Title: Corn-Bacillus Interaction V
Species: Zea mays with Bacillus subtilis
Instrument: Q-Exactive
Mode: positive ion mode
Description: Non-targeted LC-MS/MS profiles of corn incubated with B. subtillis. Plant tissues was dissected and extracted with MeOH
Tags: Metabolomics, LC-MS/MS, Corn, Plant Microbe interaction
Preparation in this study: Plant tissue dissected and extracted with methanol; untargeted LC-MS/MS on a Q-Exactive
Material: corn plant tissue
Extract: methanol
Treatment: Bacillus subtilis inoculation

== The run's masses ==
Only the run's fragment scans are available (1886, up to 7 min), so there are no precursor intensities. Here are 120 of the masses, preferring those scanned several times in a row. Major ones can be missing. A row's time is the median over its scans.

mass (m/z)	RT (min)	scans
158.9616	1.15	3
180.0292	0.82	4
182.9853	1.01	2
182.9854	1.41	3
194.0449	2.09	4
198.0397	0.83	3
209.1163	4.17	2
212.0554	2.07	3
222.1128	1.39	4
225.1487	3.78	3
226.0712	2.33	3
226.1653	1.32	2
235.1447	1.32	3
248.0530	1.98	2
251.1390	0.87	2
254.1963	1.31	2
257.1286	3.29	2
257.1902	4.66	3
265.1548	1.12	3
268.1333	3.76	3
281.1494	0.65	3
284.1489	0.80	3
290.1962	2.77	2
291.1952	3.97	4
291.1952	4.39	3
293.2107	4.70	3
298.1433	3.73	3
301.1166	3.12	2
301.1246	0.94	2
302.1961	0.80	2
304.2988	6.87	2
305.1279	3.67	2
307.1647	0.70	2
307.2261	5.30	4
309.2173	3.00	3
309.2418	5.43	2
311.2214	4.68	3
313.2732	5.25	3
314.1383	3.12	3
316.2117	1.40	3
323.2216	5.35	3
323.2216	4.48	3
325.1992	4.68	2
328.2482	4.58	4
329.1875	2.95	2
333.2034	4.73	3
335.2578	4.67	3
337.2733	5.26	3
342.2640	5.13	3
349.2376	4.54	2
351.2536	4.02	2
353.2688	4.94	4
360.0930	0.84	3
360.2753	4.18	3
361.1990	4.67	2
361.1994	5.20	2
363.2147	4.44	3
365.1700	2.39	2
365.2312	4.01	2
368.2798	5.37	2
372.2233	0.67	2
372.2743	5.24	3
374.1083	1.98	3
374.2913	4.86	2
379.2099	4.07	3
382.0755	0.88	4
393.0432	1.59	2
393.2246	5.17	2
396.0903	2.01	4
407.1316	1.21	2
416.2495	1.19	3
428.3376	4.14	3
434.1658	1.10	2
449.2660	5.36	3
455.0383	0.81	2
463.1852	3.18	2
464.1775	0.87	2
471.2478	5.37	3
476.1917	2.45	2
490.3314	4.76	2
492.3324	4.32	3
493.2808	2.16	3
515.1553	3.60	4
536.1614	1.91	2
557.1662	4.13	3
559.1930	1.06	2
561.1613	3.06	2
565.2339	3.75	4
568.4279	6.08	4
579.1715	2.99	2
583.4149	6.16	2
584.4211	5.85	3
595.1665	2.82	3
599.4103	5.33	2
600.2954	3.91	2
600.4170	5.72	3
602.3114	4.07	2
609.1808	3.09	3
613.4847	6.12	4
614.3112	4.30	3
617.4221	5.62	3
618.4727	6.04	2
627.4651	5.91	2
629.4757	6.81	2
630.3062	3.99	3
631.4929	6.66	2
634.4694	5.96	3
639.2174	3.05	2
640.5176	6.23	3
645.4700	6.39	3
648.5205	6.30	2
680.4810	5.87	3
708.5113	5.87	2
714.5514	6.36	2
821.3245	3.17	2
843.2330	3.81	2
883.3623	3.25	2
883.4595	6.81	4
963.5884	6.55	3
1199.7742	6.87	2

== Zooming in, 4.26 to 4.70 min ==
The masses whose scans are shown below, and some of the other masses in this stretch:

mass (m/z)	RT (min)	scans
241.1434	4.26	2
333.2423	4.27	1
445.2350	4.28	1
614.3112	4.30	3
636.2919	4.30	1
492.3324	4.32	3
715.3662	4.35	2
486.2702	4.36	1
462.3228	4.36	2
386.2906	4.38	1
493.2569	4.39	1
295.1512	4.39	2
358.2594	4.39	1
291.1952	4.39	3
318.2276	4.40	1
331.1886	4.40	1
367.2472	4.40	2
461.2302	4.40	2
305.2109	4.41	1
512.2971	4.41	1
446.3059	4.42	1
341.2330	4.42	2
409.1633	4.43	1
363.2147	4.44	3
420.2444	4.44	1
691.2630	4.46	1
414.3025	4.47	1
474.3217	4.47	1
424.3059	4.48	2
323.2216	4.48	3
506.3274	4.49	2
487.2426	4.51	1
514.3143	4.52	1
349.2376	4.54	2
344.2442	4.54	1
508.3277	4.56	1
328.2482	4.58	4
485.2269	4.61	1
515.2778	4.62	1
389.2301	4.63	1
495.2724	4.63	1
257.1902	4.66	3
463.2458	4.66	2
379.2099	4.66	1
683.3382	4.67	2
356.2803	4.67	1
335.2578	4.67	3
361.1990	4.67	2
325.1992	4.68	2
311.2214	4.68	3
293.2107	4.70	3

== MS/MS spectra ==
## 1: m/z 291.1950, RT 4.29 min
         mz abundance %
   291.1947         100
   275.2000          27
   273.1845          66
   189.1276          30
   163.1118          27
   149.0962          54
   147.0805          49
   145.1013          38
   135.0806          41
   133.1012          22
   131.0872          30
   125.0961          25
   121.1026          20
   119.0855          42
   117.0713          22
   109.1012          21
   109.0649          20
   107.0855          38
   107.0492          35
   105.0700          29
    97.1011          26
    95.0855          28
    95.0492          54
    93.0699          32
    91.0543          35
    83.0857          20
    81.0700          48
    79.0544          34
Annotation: Ion formula C18H27O3+; adduct and structure open.
Fragment ions:
  79.0544 C6H7+
  81.0700 C6H9+
  83.0857 C6H11+
  91.0543 C7H7+
  93.0699 C7H9+ (loss of C11H18O3)
  95.0492 C6H7O+ (loss of C12H20O2)
  95.0855 C7H11+ (loss of C11H16O3)
  97.1011 C7H13+ (loss of C11H14O3)
  105.0700 C8H9+ (loss of C10H18O3)
  107.0492 C7H7O+ (loss of C11H20O2)
  107.0855 C8H11+ (loss of C10H16O3)
  109.0649 C7H9O+ (loss of C11H18O2)
  109.1012 C8H13+ (loss of C10H14O3)
  119.0855 C9H11+ (loss of C9H16O3)
  125.0961 C8H13O+ (loss of C10H14O2)
  133.1012 C10H13+ (loss of C8H14O3)
  135.0806 C9H11O+ (loss of C9H16O2)
  145.1013 C11H13+ (loss of C7H14O3)
  147.0805 C10H11O+ (loss of C8H16O2)
  149.0962 C10H13O+ (loss of C8H14O2)
  163.1118 C11H15O+ (loss of C7H12O2)
  189.1276 C13H17O+ (loss of C5H10O2)
  273.1845 C18H25O2+ (loss of H2O)
  291.1947 C18H27O3+ precursor

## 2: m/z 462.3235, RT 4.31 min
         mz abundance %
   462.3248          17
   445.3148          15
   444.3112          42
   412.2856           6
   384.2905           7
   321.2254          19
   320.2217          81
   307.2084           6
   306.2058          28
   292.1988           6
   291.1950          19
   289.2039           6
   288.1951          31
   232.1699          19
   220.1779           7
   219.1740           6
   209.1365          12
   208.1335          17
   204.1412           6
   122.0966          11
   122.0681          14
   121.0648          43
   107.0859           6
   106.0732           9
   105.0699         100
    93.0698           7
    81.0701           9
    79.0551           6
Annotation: Best ion formula, uncertain: C27H44NO5+. This scan alone may not settle the call.
Fragment ions:
  79.0551 C6H7+
  81.0701 C6H9+
  93.0698 C7H9+
  105.0699 C8H9+
  107.0859 C8H11+
  121.0648 C8H9O+
  122.0966 C8H12N+
  208.1335 C12H18NO2+
  219.1740 C15H23O+
  232.1699 C15H22NO+
  288.1951 C18H26NO2+ (loss of C9H18O3)
  291.1950 C18H27O3+ (loss of C9H17NO2)
  306.2058 C18H28NO3+ (loss of C9H16O2)
  320.2217 C19H30NO3+ (loss of C8H14O2)
  384.2905 C25H38NO2+ (loss of C2H6O3)
  412.2856 C26H38NO3+
  444.3112 C27H42NO4+ (loss of H2O)
  462.3248 C27H44NO5+ precursor

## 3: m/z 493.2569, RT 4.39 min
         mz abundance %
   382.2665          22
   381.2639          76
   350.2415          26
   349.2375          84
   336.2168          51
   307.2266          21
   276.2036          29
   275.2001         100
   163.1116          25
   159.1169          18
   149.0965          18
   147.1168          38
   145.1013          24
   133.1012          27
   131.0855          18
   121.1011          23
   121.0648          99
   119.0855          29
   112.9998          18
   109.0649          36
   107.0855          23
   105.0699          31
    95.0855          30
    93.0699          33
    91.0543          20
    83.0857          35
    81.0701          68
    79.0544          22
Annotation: Low-mass fragments fit 159.1169 C12H15+, 149.0965 C10H13O+, 147.1168 C11H15+, 145.1013 C11H13+, 133.1012 C10H13+, 131.0855 C10H11+, 119.0855 C9H11+, 109.0649 C7H9O+, 107.0855 C8H11+, 105.0699 C8H9+, 95.0855 C7H11+, 93.0699 C7H9+, 91.0543 C7H7+, 83.0857 C6H11+, 81.0701 C6H9+, 79.0544 C6H7+. Often a marker: 91.0543 (benzyl or tropylium); isomers are possible. Ranked ion formulas (unconfirmed): C22H41N2O8S+ 0.08. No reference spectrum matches.

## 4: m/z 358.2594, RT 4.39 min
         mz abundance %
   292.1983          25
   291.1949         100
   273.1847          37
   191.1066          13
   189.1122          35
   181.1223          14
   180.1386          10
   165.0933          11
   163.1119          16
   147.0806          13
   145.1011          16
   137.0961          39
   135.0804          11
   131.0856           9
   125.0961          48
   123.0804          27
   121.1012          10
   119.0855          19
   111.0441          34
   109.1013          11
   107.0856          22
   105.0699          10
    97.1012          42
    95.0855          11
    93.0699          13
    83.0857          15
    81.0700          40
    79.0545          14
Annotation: Ion C19H36NO5+, likely [M+NH4]+ of C19H32O5; structure open.
Fragment ions:
  79.0545 C6H7+
  81.0700 C6H9+
  83.0857 C6H11+
  93.0699 C7H9+
  95.0855 C7H11+
  97.1012 C7H13+
  105.0699 C8H9+
  107.0856 C8H11+
  109.1013 C8H13+
  111.0441 C6H7O2+
  119.0855 C9H11+
  123.0804 C8H11O+
  125.0961 C8H13O+
  131.0856 C10H11+
  135.0804 C9H11O+
  137.0961 C9H13O+
  145.1011 C11H13+
  147.0806 C10H11O+
  163.1119 C11H15O+
  180.1386 C11H18NO+ (loss of C8H18O4)
  181.1223 C11H17O2+ (loss of C8H19NO3)
  189.1122 C9H17O4+ (loss of C10H19NO)
  191.1066 C12H15O2+
  273.1847 C18H25O2+
  291.1949 C18H27O3+

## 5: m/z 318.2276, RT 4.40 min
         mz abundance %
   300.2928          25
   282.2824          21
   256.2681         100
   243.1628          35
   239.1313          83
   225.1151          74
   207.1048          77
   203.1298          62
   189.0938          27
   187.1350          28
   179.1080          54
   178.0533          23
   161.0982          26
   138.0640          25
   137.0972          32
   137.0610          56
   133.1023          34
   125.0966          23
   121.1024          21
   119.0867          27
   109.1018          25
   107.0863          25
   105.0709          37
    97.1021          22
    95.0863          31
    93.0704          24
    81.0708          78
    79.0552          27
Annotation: Best ion formula, uncertain: C16H32NO5+. The call may need more than this one scan.

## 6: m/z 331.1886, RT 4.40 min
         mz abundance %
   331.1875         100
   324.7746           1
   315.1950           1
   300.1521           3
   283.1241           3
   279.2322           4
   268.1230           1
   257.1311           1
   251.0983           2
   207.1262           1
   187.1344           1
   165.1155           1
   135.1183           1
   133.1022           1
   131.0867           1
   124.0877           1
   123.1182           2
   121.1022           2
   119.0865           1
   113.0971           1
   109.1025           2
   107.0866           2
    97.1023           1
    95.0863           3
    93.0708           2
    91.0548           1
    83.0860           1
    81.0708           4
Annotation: Low-mass fragments fit 95.0863 C7H11+, 91.0548 C7H7+, 83.0860 C6H11+. Often a marker: 91.0548 (benzyl or tropylium); isomers are possible. Formula: undetermined. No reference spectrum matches.

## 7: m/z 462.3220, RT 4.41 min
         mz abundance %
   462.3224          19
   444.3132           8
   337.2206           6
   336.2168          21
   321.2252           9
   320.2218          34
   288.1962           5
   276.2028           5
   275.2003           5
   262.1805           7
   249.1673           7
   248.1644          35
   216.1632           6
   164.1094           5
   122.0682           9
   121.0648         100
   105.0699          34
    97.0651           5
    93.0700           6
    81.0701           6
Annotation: Best ion formula, uncertain: C27H44NO5+.
Fragment ions:
  81.0701 C6H9+
  93.0700 C7H9+
  97.0651 C6H9O+
  105.0699 C8H9+
  121.0648 C8H9O+
  248.1644 C15H22NO2+
  262.1805 C16H24NO2+
  275.2003 C18H27O2+ (loss of C9H17NO3)
  288.1962 C18H26NO2+ (loss of C9H18O3)
  320.2218 C19H30NO3+ (loss of C8H14O2)
  336.2168 C19H30NO4+ (loss of C8H14O)
  444.3132 C27H42NO4+ (loss of H2O)
  462.3224 C27H44NO5+ precursor

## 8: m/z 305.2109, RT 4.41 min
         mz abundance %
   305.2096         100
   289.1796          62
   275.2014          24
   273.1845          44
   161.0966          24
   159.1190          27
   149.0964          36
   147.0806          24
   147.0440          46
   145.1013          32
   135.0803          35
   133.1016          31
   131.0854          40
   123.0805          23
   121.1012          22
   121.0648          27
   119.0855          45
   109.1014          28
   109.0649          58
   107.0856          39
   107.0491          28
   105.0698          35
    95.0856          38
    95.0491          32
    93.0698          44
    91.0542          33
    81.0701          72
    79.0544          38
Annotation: Ion formula C19H29O3+; adduct and structure open.
Fragment ions:
  79.0544 C6H7+
  81.0701 C6H9+
  91.0542 C7H7+
  93.0698 C7H9+
  95.0491 C6H7O+
  95.0856 C7H11+
  105.0698 C8H9+
  107.0491 C7H7O+ (loss of C12H22O2)
  107.0856 C8H11+ (loss of C11H18O3)
  109.0649 C7H9O+ (loss of C12H20O2)
  109.1014 C8H13+ (loss of C11H16O3)
  119.0855 C9H11+ (loss of C10H18O3)
  121.0648 C8H9O+ (loss of C11H20O2)
  123.0805 C8H11O+ (loss of C11H18O2)
  131.0854 C10H11+ (loss of C9H18O3)
  133.1016 C10H13+ (loss of C9H16O3)
  135.0803 C9H11O+ (loss of C10H18O2)
  145.1013 C11H13+ (loss of C8H16O3)
  147.0440 C9H7O2+ (loss of C10H22O)
  147.0806 C10H11O+ (loss of C9H18O2)
  149.0964 C10H13O+ (loss of C9H16O2)
  161.0966 C11H13O+ (loss of C8H16O2)
  273.1845 C18H25O2+ (loss of CH4O)
  275.2014 C18H27O2+ (loss of CH2O)
  289.1796 C18H25O3+ (loss of CH4)
  305.2096 C19H29O3+ precursor

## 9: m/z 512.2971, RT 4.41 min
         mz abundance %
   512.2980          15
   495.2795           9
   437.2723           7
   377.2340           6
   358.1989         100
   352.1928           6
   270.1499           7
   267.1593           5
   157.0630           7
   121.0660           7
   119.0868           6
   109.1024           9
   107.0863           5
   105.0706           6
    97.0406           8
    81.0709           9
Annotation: Low-mass fragments fit 107.0863 C8H11+, 105.0706 C8H9+. Formula: undetermined. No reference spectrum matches.

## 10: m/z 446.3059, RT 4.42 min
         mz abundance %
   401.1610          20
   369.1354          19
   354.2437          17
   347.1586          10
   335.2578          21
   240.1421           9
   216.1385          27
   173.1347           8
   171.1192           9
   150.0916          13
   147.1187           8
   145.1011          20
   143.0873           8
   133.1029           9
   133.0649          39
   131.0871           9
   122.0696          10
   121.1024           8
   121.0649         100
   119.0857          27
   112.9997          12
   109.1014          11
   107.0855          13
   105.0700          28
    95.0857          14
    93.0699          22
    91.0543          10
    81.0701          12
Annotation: Low-mass fragments fit 150.0916 C9H12NO+, 145.1011 C11H13+, 121.0649 C8H9O+, 119.0857 C9H11+, 109.1014 C8H13+, 107.0855 C8H11+, 105.0700 C8H9+, 95.0857 C7H11+, 93.0699 C7H9+, 91.0543 C7H7+, 81.0701 C6H9+. Ranked ion formulas (unconfirmed): C30H40NO2+ 0.26. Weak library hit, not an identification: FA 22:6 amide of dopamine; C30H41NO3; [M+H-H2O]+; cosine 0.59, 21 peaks.

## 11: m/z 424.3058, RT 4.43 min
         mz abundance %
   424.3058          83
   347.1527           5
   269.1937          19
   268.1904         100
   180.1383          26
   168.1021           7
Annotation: Ranked ion formulas (unconfirmed): C24H42NO5+ 0.56. Under C24H42NO5+: assigned ions: 268.1904 C15H26NO3+, 180.1383 C11H18NO+, 168.1021 C9H14NO2+. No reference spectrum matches.

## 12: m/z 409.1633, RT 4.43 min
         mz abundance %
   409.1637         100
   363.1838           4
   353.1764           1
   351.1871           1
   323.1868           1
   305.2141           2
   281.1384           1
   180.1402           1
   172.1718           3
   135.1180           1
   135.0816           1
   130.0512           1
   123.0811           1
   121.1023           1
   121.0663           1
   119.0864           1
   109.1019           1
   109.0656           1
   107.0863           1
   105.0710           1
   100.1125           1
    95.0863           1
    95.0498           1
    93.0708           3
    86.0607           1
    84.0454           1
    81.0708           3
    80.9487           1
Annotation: Low-mass fragments fit 123.0811 C8H11O+, 119.0864 C9H11+, 109.1019 C8H13+, 109.0656 C7H9O+, 107.0863 C8H11+, 100.1125 C6H14N+, 95.0863 C7H11+, 95.0498 C6H7O+, 86.0607 C4H8NO+. Formula: undetermined. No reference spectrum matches.

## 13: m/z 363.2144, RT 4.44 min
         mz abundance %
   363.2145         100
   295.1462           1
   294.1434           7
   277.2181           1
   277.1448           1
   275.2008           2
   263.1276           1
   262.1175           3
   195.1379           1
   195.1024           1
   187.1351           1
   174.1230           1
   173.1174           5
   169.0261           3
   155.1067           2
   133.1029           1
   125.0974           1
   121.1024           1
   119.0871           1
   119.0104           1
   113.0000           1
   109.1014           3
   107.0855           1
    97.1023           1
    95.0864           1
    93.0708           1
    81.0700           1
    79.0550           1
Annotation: Elutes with scan 4, and the two masses fit one molecule, C19H32O5, as [M+NH4]+ there and [M+Na]+ here. The ion is then C19H32NaO5+.
Fragment ions:
  79.0550 C6H7+
  81.0700 C6H9+
  93.0708 C7H9+
  95.0864 C7H11+
  107.0855 C8H11+
  109.1014 C8H13+
  119.0104 C5H4NaO2+
  155.1067 C9H15O2+
  173.1174 C9H17O3+ (loss of C10H15NaO2)
  195.1024 C11H15O3+ (loss of C8H17NaO2)
  195.1379 C12H19O2+ (loss of C7H13NaO3)
  262.1175 C13H19NaO4+•
  275.2008 C18H27O2+
  363.2145 C19H32NaO5+ precursor

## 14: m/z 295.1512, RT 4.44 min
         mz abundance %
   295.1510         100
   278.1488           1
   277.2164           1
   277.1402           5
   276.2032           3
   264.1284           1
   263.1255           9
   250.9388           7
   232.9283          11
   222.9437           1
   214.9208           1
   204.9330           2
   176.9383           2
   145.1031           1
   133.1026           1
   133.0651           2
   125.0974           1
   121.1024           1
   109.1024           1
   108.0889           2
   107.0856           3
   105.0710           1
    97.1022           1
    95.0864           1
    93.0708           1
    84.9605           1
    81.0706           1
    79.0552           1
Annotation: Ion C14H24NaO5+, likely [M+Na]+ of C14H24O5; structure open.

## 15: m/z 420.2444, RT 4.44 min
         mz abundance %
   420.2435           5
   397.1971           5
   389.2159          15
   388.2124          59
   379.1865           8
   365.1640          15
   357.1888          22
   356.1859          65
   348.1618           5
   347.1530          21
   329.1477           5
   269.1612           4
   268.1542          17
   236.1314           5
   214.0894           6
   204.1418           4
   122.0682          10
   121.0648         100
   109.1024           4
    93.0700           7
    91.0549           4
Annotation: Low-mass fragments fit 121.0648 C8H9O+, 93.0700 C7H9+. Formula: undetermined. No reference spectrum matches.

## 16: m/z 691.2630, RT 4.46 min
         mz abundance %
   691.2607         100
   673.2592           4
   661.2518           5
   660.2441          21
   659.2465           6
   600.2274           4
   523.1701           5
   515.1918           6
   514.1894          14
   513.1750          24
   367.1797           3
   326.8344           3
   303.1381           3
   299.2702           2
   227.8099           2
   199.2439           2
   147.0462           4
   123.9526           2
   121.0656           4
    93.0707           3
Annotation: Neutral losses: CH2O to 661.2518. Ranked ion formulas (unconfirmed): C38H40N2NaO9+ 0.80. If right, neutral C38H40N2O9, [M+Na]+. Under C38H40N2NaO9+: assigned product ions: 661.2518 C37H38N2NaO8+, 303.1381 C21H19O2+, 121.0656 C8H9O+, 93.0707 C7H9+. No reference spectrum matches.

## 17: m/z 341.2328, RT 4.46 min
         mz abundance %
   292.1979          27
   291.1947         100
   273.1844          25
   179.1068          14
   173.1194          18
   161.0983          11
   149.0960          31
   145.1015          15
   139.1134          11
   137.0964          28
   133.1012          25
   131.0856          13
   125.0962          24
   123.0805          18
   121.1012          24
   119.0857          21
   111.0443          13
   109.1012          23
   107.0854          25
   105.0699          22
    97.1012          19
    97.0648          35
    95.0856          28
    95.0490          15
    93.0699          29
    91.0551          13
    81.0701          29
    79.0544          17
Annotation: Appears at about the same time as scan 4, and together they fit one molecule, C19H32O5, as [M+NH4]+ there and [M+H]+ here. A weak lead: FA 18:3;O3 methyl ester, C19H32O5, [M+H]+.
Fragment ions:
  79.0544 C6H7+
  81.0701 C6H9+
  91.0551 C7H7+
  93.0699 C7H9+
  95.0490 C6H7O+
  95.0856 C7H11+
  97.0648 C6H9O+
  97.1012 C7H13+
  105.0699 C8H9+
  107.0854 C8H11+
  109.1012 C8H13+
  111.0443 C6H7O2+
  119.0857 C9H11+
  123.0805 C8H11O+
  125.0962 C8H13O+
  131.0856 C10H11+
  133.1012 C10H13+
  137.0964 C9H13O+
  145.1015 C11H13+
  149.0960 C10H13O+ (loss of C9H20O4)
  179.1068 C11H15O2+ (loss of C8H18O3)
  273.1844 C18H25O2+
  291.1947 C18H27O3+

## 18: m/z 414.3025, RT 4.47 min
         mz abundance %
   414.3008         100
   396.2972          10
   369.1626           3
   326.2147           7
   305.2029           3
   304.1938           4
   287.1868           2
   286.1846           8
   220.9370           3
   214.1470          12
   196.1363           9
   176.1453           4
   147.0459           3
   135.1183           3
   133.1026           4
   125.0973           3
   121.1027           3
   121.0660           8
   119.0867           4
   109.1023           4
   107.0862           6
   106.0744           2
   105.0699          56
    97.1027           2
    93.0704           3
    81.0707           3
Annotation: Best ion formula, uncertain: C26H40NO3+. This scan alone may not settle the call.
Fragment ions:
  81.0707 C6H9+
  93.0704 C7H9+
  105.0699 C8H9+
  107.0862 C8H11+
  414.3008 C26H40NO3+ precursor

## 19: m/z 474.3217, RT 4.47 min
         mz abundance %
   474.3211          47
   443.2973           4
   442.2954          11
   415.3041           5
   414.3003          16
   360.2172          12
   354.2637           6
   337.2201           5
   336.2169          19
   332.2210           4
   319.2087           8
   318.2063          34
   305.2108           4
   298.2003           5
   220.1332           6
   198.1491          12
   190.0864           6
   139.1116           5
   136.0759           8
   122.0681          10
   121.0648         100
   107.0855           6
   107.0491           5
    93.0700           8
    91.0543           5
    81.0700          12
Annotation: Best ion formula, uncertain: C28H44NO5+.
Fragment ions:
  81.0700 C6H9+
  91.0543 C7H7+
  93.0700 C7H9+
  107.0491 C7H7O+
  107.0855 C8H11+
  121.0648 C8H9O+
  136.0759 C8H10NO+
  139.1116 C9H15O+
  190.0864 C11H12NO2+
  198.1491 C11H20NO2+
  220.1332 C13H18NO2+
  298.2003 C16H28NO4+ (loss of C12H16O)
  305.2108 C19H29O3+ (loss of C9H15NO2)
  318.2063 C19H28NO3+ (loss of C9H16O2)
  332.2210 C20H30NO3+ (loss of C8H14O2)
  336.2169 C19H30NO4+ (loss of C9H14O)
  354.2637 C20H36NO4+ (loss of C8H8O)
  360.2172 C21H30NO4+ (loss of C7H14O)
  414.3003 C26H40NO3+ (loss of C2H4O2)
  442.2954 C27H40NO4+ (loss of CH4O)
  474.3211 C28H44NO5+ precursor

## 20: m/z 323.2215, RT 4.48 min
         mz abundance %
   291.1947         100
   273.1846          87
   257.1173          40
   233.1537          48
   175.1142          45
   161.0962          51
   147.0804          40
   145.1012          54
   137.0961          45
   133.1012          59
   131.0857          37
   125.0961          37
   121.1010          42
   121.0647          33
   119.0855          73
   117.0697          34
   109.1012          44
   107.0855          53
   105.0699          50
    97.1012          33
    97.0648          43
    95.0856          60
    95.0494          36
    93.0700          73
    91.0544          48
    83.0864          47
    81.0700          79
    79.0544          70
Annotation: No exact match. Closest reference: FA 18:3;O2 ([M+H-H2O]+ 293.2111), shifted by +30.0106 (+CH2O). Ion formula C19H31O4+. The formula is firmer than the structure.
Fragment ions:
  79.0544 C6H7+
  81.0700 C6H9+
  83.0864 C6H11+
  91.0544 C7H7+
  93.0700 C7H9+
  95.0494 C6H7O+
  95.0856 C7H11+
  97.0648 C6H9O+
  97.1012 C7H13+
  105.0699 C8H9+
  107.0855 C8H11+
  109.1012 C8H13+
  117.0697 C9H9+
  119.0855 C9H11+
  121.0647 C8H9O+
  125.0961 C8H13O+ (loss of C11H18O3)
  131.0857 C10H11+ (loss of C9H20O4)
  133.1012 C10H13+ (loss of C9H18O4)
  137.0961 C9H13O+ (loss of C10H18O3)
  145.1012 C11H13+ (loss of C8H18O4)
  147.0804 C10H11O+ (loss of C9H20O3)
  161.0962 C11H13O+ (loss of C8H18O3)

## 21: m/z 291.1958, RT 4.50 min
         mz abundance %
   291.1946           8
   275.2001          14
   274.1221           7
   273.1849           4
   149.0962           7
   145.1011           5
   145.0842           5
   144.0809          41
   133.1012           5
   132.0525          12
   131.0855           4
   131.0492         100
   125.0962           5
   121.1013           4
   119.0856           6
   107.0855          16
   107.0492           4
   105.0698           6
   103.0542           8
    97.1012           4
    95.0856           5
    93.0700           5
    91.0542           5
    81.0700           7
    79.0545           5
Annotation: Ion formula C18H27O3+; adduct and structure open.
Fragment ions:
  79.0545 C6H7+
  81.0700 C6H9+
  91.0542 C7H7+
  93.0700 C7H9+ (loss of C11H18O3)
  95.0856 C7H11+ (loss of C11H16O3)
  97.1012 C7H13+ (loss of C11H14O3)
  103.0542 C8H7+ (loss of C10H20O3)
  105.0698 C8H9+ (loss of C10H18O3)
  107.0492 C7H7O+ (loss of C11H20O2)
  107.0855 C8H11+ (loss of C10H16O3)
  119.0856 C9H11+ (loss of C9H16O3)
  125.0962 C8H13O+ (loss of C10H14O2)
  131.0492 C9H7O+ (loss of C9H20O2)
  131.0855 C10H11+ (loss of C8H16O3)
  133.1012 C10H13+ (loss of C8H14O3)
  145.1011 C11H13+ (loss of C7H14O3)
  149.0962 C10H13O+ (loss of C8H14O2)
  273.1849 C18H25O2+ (loss of H2O)
  291.1946 C18H27O3+ precursor

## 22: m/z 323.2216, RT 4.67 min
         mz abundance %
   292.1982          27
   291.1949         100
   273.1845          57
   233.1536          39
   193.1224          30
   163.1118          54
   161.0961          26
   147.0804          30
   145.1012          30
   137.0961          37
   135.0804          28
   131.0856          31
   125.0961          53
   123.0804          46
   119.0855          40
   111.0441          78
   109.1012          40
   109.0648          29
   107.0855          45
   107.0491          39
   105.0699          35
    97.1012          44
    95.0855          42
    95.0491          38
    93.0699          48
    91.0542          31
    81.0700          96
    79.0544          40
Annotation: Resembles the [M+H-H2O]+ spectrum of FA 18:3;O2 (m/z 293.2111); the precursor differs by +CH2O. Ion formula C19H31O4+. The link is tentative.
Fragment ions:
  79.0544 C6H7+
  81.0700 C6H9+
  91.0542 C7H7+
  93.0699 C7H9+
  95.0491 C6H7O+
  95.0855 C7H11+
  97.1012 C7H13+
  105.0699 C8H9+
  107.0491 C7H7O+
  107.0855 C8H11+
  109.0648 C7H9O+
  109.1012 C8H13+
  111.0441 C6H7O2+
  119.0855 C9H11+
  123.0804 C8H11O+
  125.0961 C8H13O+ (loss of C11H18O3)
  131.0856 C10H11+ (loss of C9H20O4)
  135.0804 C9H11O+ (loss of C10H20O3)
  137.0961 C9H13O+ (loss of C10H18O3)
  145.1012 C11H13+ (loss of C8H18O4)
  147.0804 C10H11O+ (loss of C9H20O3)
  161.0961 C11H13O+ (loss of C8H18O3)
  163.1118 C11H15O+ (loss of C8H16O3)
  193.1224 C12H17O2+ (loss of C7H14O2)

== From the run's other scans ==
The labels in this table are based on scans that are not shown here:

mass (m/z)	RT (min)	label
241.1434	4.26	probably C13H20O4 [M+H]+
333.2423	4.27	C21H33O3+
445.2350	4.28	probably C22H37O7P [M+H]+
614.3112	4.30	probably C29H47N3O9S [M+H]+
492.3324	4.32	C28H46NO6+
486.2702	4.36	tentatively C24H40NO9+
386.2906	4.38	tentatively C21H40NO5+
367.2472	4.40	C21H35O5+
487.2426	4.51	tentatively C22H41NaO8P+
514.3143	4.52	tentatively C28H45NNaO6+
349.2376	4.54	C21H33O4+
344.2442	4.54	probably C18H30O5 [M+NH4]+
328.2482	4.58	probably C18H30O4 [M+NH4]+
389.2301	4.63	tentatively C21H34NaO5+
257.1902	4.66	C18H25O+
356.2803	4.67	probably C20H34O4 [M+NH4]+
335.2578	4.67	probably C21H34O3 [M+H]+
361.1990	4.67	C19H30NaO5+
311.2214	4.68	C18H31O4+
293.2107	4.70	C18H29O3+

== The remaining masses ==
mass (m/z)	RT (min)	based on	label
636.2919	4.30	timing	probably [M+Na]+ of the molecule that gives 614.3112 (C29H47N3O9S)
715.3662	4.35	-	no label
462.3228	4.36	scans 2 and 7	tentatively C27H44NO5+
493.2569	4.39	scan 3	no label
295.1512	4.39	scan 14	probably C14H24O5 [M+Na]+
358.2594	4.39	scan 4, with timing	probably [M+NH4]+ of the molecule that gives 341.2330 (tentatively FA 18:3;O3 methyl ester)
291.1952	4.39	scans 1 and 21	C18H27O3+
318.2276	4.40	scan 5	tentatively C16H32NO5+
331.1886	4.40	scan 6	no label
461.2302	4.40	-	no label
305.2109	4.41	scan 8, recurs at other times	C19H29O3+ (perhaps background, or a peak's tail)
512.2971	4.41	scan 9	no label
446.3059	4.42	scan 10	no label
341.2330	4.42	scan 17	tentatively FA 18:3;O3 methyl ester, C19H32O5 [M+H]+
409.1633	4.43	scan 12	no label
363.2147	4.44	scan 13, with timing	probably [M+Na]+ of the molecule that gives 341.2330 (tentatively FA 18:3;O3 methyl ester)
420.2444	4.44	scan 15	no label
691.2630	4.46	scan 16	no label
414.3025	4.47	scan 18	tentatively C26H40NO3+
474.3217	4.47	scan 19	tentatively C28H44NO5+
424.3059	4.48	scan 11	no label
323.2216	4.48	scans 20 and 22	C19H31O4+
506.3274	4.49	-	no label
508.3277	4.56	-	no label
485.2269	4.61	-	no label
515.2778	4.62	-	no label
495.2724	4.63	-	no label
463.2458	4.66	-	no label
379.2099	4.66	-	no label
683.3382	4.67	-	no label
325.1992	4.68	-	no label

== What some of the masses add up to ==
- At 4.30 min, 2 masses probably come from one molecule, C29H47N3O9S: 614.3112 [M+H]+ and 636.2919 [M+Na]+.
- At 4.42 min, 3 masses probably come from one molecule, tentatively FA 18:3;O3 methyl ester (C19H32O5): 341.2330 [M+H]+, 363.2147 [M+Na]+ and 358.2594 [M+NH4]+.